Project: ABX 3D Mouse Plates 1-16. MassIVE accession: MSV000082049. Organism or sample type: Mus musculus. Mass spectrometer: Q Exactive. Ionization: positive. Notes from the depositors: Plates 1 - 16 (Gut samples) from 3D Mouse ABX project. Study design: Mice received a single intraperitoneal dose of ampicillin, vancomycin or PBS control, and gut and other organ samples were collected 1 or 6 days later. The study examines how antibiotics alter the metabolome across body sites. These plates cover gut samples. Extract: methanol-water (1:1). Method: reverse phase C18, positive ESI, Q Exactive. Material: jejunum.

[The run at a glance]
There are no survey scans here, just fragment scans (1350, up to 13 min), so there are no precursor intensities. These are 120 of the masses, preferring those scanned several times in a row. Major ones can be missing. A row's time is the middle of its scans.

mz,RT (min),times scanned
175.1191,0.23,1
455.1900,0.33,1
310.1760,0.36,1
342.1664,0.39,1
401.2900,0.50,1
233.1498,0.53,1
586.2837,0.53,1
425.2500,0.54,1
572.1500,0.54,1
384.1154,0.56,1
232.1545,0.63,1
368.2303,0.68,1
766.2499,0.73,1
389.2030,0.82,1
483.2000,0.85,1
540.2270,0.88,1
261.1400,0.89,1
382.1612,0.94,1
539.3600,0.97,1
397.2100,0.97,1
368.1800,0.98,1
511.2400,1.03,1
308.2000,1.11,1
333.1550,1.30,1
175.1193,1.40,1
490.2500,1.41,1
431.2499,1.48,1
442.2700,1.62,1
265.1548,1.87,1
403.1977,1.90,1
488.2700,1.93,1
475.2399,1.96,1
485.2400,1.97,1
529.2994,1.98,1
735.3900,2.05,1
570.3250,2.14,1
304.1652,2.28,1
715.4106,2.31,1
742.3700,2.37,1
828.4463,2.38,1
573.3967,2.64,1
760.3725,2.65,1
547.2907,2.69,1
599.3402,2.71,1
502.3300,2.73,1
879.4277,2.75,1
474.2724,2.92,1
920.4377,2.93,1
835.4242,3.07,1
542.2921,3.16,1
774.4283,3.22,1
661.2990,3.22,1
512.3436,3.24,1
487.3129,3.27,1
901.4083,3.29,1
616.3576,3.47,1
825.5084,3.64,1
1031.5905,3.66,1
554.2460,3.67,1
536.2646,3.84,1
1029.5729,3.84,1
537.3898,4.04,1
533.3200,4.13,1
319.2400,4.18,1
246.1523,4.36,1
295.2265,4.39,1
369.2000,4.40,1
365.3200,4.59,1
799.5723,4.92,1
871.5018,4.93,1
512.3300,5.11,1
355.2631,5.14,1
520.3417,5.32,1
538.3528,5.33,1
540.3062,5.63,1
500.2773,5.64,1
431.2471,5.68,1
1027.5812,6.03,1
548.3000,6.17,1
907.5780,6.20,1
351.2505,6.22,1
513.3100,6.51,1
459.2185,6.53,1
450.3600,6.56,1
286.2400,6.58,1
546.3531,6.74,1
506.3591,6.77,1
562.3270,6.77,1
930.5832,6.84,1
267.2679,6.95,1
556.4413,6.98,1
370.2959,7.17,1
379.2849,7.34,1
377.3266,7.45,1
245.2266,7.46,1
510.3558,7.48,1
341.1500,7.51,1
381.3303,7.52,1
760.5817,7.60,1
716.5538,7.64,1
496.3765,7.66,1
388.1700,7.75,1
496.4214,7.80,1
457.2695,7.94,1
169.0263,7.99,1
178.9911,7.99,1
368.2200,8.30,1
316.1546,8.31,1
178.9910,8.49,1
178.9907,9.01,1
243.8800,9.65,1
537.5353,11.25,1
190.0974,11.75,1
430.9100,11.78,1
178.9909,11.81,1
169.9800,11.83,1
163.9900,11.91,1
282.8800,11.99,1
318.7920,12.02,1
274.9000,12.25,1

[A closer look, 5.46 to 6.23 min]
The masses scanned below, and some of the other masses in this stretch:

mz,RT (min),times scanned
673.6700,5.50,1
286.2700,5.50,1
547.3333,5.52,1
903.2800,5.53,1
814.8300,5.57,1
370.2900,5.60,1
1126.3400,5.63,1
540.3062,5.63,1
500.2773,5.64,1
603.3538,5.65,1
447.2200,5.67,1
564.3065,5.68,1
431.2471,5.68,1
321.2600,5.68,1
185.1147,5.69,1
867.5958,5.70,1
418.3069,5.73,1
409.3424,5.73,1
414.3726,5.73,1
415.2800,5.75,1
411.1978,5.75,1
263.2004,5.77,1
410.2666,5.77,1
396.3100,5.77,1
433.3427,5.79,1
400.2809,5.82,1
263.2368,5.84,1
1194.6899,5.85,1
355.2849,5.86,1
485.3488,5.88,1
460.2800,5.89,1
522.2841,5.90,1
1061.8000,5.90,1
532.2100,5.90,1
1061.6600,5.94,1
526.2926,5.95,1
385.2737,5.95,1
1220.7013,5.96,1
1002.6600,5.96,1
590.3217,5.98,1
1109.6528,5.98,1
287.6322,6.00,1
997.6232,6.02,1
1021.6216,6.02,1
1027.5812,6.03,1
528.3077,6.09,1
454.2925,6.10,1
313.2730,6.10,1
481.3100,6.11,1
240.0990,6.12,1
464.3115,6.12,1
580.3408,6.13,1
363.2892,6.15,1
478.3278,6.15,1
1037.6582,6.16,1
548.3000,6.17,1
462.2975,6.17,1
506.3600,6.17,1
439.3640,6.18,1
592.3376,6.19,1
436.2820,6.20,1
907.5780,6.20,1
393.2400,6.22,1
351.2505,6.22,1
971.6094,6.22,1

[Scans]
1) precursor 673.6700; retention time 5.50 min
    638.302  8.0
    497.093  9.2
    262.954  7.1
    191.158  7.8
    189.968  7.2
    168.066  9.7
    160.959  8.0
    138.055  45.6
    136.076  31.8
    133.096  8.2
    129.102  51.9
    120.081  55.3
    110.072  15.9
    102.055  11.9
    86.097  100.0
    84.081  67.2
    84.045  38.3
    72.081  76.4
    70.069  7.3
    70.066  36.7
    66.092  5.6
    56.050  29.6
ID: By mass alone: 168.066 C8H10NO3+, 138.055 C7H8NO2+, 120.081 C8H10N+, 102.055 C4H8NO2+, 86.097 C5H12N+, 84.081 C5H10N+, 84.045 C4H6NO+, 72.081 C4H10N+, 70.066 C4H8N+, 56.050 C3H6N+. No confident formula. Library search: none.

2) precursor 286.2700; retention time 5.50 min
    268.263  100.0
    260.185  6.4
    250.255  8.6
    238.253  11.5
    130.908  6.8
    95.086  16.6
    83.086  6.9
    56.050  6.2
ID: By mass alone: 83.086 C6H11+, 56.050 C3H6N+. No confident formula. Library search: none.

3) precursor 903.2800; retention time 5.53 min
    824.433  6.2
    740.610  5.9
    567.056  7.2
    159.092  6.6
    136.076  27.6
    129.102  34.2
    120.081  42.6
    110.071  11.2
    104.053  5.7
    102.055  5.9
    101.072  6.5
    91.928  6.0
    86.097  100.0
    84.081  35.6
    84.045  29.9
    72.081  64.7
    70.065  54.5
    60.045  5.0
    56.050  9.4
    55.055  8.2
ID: By mass alone: 159.092 C10H11N2+, 136.076 C8H10NO+, 120.081 C8H10N+, 110.071 C5H8N3+, 102.055 C4H8NO2+, 101.072 C4H9N2O+, 86.097 C5H12N+, 84.081 C5H10N+, 84.045 C4H6NO+, 72.081 C4H10N+, 70.065 C4H8N+, 60.045 C2H6NO+, 56.050 C3H6N+, 55.055 C4H7+. No confident formula. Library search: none.

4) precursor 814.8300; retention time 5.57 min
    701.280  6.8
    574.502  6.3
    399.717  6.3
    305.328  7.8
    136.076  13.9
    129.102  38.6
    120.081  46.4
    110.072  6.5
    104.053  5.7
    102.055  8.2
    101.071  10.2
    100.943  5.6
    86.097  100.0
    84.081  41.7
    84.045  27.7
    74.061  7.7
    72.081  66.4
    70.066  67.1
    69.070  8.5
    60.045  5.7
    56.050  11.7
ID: By mass alone: 136.076 C8H10NO+, 120.081 C8H10N+, 102.055 C4H8NO2+, 101.071 C4H9N2O+, 86.097 C5H12N+, 84.081 C5H10N+, 84.045 C4H6NO+, 74.061 C3H8NO+, 72.081 C4H10N+, 70.066 C4H8N+, 69.070 C5H9+, 60.045 C2H6NO+, 56.050 C3H6N+. No confident formula. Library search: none.

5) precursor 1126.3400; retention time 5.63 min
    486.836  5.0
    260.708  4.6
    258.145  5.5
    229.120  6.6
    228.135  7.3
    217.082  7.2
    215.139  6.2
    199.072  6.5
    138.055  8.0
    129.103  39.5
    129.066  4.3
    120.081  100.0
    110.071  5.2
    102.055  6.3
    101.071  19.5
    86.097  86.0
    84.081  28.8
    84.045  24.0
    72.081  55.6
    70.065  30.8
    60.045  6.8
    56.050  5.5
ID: By mass alone: 138.055 C7H8NO2+, 120.081 C8H10N+, 110.071 C5H8N3+, 102.055 C4H8NO2+, 101.071 C4H9N2O+, 86.097 C5H12N+, 84.081 C5H10N+, 84.045 C4H6NO+, 72.081 C4H10N+, 70.065 C4H8N+, 60.045 C2H6NO+, 56.050 C3H6N+. No confident formula. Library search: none.

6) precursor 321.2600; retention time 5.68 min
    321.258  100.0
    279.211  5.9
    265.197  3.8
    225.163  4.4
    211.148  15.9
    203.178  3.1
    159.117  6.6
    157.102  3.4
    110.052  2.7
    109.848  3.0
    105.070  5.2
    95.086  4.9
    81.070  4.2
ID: Losses from the precursor: C4H8 to 265.197. By mass alone: 157.102 C12H13+, 105.070 C8H9+, 95.086 C7H11+, 81.070 C6H9+. No confident formula. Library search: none.

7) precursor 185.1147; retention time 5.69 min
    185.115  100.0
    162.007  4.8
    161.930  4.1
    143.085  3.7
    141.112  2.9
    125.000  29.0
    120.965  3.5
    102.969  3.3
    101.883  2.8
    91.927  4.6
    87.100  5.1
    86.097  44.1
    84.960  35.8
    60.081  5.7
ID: Likely inorganic or metal-containing ion. This scan alone may not settle the call. (p = 0.78)

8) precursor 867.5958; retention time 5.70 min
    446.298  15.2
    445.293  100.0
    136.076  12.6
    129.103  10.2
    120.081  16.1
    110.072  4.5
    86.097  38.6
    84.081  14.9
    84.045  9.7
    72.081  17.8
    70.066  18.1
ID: By mass alone: 136.076 C8H10NO+, 120.081 C8H10N+, 86.097 C5H12N+, 84.081 C5H10N+, 84.045 C4H6NO+, 72.081 C4H10N+, 70.066 C4H8N+. No confident formula. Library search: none.

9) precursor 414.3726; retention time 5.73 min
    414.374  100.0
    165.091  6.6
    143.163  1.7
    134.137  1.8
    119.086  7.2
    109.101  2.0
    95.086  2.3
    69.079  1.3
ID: Best ion formula, uncertain: C28H48NO+. This scan alone may not settle the call. (p = 0.74).
Peaks:
- 95.086 C7H11+
- 109.101 C8H13+
- 119.086 C9H11+
- 414.374 C28H48NO+ precursor

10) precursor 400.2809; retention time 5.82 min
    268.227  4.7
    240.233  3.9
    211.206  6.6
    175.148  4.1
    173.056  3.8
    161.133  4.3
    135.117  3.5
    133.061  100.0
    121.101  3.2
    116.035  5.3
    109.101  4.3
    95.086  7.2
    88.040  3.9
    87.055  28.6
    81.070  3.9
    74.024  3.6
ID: Tentatively CCCCCCCCCCCCCC(=O)NCC(=O)NC(CC(N)=O)C(=O)O or a related isomer (C20H37N3O5, [M+H]+). (p = 0.67). Class: Carboxylic acids and derivatives.
Peaks:
- 87.055 C3H7N2O+
- 95.086 C7H11+
- 109.101 C8H13+
- 116.035 C4H6NO3+
- 133.061 C4H9N2O3+
- 161.133 C12H17+
- 175.148 C13H19+
- 211.206 C14H27O+
- 268.227 C16H30NO2+

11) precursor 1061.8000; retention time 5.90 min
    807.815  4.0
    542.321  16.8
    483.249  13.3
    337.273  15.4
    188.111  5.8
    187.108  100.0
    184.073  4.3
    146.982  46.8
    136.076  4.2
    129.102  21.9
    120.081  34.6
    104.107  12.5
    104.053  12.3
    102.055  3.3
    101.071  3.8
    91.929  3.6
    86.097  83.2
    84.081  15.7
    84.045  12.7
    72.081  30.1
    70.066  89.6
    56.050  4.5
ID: By mass alone: 120.081 C8H10N+, 104.107 C5H14NO+, 86.097 C5H12N+, 84.081 C5H10N+, 84.045 C4H6NO+, 72.081 C4H10N+, 70.066 C4H8N+. No confident formula. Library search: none.

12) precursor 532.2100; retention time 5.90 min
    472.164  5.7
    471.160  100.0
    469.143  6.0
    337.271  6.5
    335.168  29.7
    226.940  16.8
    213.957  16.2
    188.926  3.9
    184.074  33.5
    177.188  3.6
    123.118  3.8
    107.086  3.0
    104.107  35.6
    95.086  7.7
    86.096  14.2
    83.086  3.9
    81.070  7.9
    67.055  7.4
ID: By mass alone: 104.107 C5H14NO+, 95.086 C7H11+, 86.096 C5H12N+, 81.070 C6H9+, 67.055 C5H7+. No confident formula. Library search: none.

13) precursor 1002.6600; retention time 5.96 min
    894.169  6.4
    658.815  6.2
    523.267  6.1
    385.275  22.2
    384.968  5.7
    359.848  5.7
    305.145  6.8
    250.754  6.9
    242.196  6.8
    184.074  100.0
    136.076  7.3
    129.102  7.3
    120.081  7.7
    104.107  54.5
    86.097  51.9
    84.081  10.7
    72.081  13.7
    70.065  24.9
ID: By mass alone: 120.081 C8H10N+, 104.107 C5H14NO+, 86.097 C5H12N+, 84.081 C5H10N+, 72.081 C4H10N+, 70.065 C4H8N+. No confident formula. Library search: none.

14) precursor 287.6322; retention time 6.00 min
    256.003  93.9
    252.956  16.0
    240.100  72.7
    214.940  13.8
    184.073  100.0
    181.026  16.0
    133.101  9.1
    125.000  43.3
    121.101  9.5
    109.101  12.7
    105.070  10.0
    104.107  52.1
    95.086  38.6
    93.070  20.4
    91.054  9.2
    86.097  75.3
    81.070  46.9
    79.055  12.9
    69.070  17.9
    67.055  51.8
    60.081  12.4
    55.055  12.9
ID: By mass alone: 86.097 C5H12N+, 81.070 C6H9+, 79.055 C6H7+, 69.070 C5H9+, 67.055 C5H7+, 60.081 C3H10N+, 55.055 C4H7+. No confident formula. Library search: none.

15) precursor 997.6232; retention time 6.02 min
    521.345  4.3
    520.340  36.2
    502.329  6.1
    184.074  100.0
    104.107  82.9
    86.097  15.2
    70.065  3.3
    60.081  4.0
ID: By mass alone: 104.107 C5H14NO+, 86.097 C5H12N+. No confident formula. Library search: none.

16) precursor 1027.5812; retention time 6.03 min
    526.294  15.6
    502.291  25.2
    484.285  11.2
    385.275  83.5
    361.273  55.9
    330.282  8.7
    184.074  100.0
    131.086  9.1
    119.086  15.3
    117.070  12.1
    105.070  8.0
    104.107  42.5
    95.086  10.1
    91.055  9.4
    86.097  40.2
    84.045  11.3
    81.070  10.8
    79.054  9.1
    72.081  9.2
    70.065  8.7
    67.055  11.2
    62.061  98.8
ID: By mass alone: 131.086 C10H11+, 119.086 C9H11+, 117.070 C9H9+, 105.070 C8H9+, 104.107 C5H14NO+, 95.086 C7H11+, 91.055 C7H7+, 86.097 C5H12N+, 84.045 C4H6NO+, 81.070 C6H9+, 79.054 C6H7+, 72.081 C4H10N+, 70.065 C4H8N+, 67.055 C5H7+, 62.061 C2H8NO+. No confident formula. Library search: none.

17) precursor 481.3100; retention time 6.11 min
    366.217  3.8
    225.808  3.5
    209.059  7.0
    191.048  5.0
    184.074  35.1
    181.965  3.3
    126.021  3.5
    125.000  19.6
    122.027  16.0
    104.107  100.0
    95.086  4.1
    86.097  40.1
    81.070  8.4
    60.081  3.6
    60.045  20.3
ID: Best ion formula, uncertain: C23H47NO7P+. The selected precursor is its M+1 isotope peak. (p = 0.53)

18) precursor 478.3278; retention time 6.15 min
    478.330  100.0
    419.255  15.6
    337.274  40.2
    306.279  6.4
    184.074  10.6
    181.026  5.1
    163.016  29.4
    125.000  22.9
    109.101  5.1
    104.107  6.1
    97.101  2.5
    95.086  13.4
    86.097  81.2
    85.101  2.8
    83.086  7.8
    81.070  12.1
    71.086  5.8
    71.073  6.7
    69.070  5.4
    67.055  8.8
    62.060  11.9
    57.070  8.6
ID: Probably LPC 16:0, C24H50NO7P, as [M+H-H2O]+. (p = 0.80).
Peaks:
- 57.070 C4H9+
- 62.060 C2H8NO+
- 67.055 C5H7+
- 69.070 C5H9+
- 71.086 C5H11+
- 81.070 C6H9+
- 83.086 C6H11+
- 86.097 C5H12N+
- 95.086 C7H11+
- 104.107 C5H14NO+
- 109.101 C8H13+
- 125.000 C2H6O4P+
- 163.016 C5H8O4P+
- 181.026 C5H10O5P+
- 184.074 C5H15NO4P+
- 306.279 C20H36NO+
- 337.274 C21H37O3+
- 419.255 C21H40O6P+
- 478.330 C24H49NO6P+ precursor

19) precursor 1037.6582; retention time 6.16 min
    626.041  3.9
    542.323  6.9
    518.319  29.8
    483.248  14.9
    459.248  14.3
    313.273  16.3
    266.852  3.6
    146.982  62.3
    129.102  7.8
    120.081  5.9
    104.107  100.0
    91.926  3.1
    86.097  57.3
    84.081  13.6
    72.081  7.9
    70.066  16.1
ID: A weak lead: LPC 17:1 or its isomer PC O-17:1, C25H50NO7P, [2M+Na]+. This ion alone may not settle the call. (p = 0.60).
Peaks:
- 70.066 C4H8N+
- 72.081 C4H10N+
- 84.081 C5H10N+
- 86.097 C5H12N+
- 104.107 C5H14NO+
- 120.081 C8H10N+
- 146.982 C2H5NaO4P+
- 313.273 C19H37O3+

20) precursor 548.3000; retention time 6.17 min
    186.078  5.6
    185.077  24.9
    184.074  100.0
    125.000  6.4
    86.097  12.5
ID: A weak lead: LPS 20:3, C26H46NO9P, [M+H]+. (p = 0.50).
Peaks:
- 86.097 C5H12N+
- 125.000 C2H6O4P+
- 184.074 C5H15NO4P+

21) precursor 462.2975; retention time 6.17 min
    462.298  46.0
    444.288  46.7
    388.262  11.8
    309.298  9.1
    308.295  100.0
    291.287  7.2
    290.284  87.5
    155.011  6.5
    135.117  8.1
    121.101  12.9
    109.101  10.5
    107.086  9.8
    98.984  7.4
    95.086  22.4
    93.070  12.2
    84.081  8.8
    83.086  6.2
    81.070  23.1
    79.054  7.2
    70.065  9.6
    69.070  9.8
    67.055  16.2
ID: Probably LPE O-18:3, C23H44NO6P, as [M+H]+. (p = 0.85).
Peaks:
- 67.055 C5H7+
- 69.070 C5H9+
- 70.065 C4H8N+
- 79.054 C6H7+
- 81.070 C6H9+
- 83.086 C6H11+
- 84.081 C5H10N+
- 93.070 C7H9+
- 95.086 C7H11+
- 98.984 H4O4P+
- 107.086 C8H11+
- 109.101 C8H13+
- 121.101 C9H13+
- 135.117 C10H15+
- 155.011 C3H8O5P+
- 290.284 C20H36N+
- 308.295 C20H38NO+
- 388.262 C20H39NO4P+
- 444.288 C23H43NO5P+
- 462.298 C23H45NO6P+ precursor

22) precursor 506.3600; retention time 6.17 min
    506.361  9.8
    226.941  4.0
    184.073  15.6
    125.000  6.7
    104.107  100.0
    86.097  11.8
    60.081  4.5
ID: Probably LPC O-18:2, C26H52NO6P, as [M+H]+. (p = 0.78).
Peaks:
- 60.081 C3H10N+
- 86.097 C5H12N+
- 104.107 C5H14NO+
- 125.000 C2H6O4P+
- 184.073 C5H15NO4P+
- 506.361 C26H53NO6P+ precursor

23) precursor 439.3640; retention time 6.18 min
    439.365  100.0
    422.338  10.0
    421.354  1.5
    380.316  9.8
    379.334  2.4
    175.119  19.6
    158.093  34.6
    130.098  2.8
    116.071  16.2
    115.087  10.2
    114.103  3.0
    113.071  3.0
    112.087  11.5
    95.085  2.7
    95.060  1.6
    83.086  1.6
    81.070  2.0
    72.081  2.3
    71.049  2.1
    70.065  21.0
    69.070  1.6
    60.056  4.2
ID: A weak lead: FA 18:1 amide of arginine, C24H46N4O3, [M+H]+. (p = 0.53).
Peaks:
- 69.070 C5H9+
- 70.065 C4H8N+
- 71.049 C4H7O+
- 72.081 C4H10N+
- 81.070 C6H9+
- 83.086 C6H11+
- 95.060 C5H7N2+
- 95.085 C7H11+
- 112.087 C5H10N3+
- 113.071 C5H9N2O+
- 114.103 C5H12N3+
- 115.087 C5H11N2O+
- 116.071 C5H10NO2+
- 130.098 C5H12N3O+
- 158.093 C6H12N3O2+
- 175.119 C6H15N4O2+
- 379.334 C23H43N2O2+
- 380.316 C23H42NO3+
- 421.354 C24H45N4O2+
- 422.338 C24H44N3O3+
- 439.365 C24H47N4O3+ precursor

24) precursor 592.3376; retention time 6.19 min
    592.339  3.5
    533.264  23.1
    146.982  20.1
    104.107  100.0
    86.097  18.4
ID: A weak lead: LPC 22:5, C30H52NO7P, [M+Na]+. (p = 0.57).
Peaks:
- 86.097 C5H12N+
- 104.107 C5H14NO+
- 146.982 C2H5NaO4P+
- 533.264 C27H43NaO7P+
- 592.339 C30H52NNaO7P+ precursor

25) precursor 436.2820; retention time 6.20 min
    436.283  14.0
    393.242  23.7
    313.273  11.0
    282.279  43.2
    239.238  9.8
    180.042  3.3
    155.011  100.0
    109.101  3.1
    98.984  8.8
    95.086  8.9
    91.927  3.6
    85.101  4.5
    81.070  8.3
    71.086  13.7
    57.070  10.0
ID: Probably LPE 16:0, C21H44NO7P, as [M+H-H2O]+. (p = 0.73).
Peaks:
- 57.070 C4H9+
- 71.086 C5H11+
- 81.070 C6H9+
- 85.101 C6H13+
- 95.086 C7H11+
- 98.984 H4O4P+
- 155.011 C3H8O5P+
- 239.238 C16H31O+
- 282.279 C18H36NO+
- 313.273 C19H37O3+
- 393.242 C19H38O6P+
- 436.283 C21H43NO6P+ precursor

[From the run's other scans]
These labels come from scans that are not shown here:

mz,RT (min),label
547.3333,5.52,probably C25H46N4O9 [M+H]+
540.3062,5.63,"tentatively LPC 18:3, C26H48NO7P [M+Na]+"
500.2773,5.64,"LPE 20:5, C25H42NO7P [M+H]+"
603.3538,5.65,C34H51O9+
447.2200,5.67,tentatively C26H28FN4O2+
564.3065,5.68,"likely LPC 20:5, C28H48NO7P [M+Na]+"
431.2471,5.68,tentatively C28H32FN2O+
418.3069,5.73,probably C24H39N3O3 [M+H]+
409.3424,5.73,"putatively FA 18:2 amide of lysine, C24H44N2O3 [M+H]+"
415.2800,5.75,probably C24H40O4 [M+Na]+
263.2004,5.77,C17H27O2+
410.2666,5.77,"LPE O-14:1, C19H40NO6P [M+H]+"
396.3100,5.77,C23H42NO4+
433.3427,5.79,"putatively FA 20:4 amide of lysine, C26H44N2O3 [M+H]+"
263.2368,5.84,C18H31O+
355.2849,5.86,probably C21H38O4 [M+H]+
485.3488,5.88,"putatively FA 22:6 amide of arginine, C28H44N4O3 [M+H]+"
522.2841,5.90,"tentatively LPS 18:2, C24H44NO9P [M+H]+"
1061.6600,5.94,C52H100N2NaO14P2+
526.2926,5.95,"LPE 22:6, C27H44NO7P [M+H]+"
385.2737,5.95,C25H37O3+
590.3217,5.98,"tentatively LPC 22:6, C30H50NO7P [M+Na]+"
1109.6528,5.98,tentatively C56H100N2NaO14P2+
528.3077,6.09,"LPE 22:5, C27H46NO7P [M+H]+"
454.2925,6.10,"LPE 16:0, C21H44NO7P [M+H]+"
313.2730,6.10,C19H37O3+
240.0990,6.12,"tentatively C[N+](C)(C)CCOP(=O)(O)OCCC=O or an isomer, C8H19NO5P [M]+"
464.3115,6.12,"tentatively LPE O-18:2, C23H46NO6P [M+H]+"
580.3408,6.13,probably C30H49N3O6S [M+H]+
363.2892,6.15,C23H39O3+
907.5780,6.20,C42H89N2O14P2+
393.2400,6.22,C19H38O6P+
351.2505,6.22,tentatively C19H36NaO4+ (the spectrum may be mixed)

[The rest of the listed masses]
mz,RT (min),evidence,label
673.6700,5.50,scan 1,no label
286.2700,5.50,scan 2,no label
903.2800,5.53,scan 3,no label
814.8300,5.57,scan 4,no label
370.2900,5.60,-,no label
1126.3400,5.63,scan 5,no label
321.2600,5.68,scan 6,no label
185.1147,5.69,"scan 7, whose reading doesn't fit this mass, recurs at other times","no label (perhaps background, or a peak's tail)"
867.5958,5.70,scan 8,no label
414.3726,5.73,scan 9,tentatively C28H48NO+
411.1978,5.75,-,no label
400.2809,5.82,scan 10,"tentatively CCCCCCCCCCCCCC(=O)NCC(=O)NC(CC(N)=O)C(=O)O or an isomer, C20H37N3O5 [M+H]+"
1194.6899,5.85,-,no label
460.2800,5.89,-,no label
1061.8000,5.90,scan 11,no label
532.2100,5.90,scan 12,no label
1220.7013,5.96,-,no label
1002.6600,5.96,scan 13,no label
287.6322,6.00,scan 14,no label
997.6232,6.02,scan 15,no label
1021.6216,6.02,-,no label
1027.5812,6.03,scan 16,no label
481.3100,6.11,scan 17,perhaps an isotope peak of C23H47NO7P+
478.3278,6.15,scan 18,"likely LPC 16:0, C24H50NO7P [M+H-H2O]+"
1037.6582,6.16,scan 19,"tentatively LPC 17:1 or its isomer PC O-17:1, C25H50NO7P [2M+Na]+"
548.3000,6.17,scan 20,"tentatively LPS 20:3, C26H46NO9P [M+H]+"
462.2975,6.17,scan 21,"likely LPE O-18:3, C23H44NO6P [M+H]+"
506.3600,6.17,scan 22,"likely LPC O-18:2, C26H52NO6P [M+H]+"
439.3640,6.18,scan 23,"tentatively FA 18:1 amide of arginine, C24H46N4O3 [M+H]+"
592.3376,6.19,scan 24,"tentatively LPC 22:5, C30H52NO7P [M+Na]+"
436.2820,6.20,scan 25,"likely LPE 16:0, C21H44NO7P [M+H-H2O]+"
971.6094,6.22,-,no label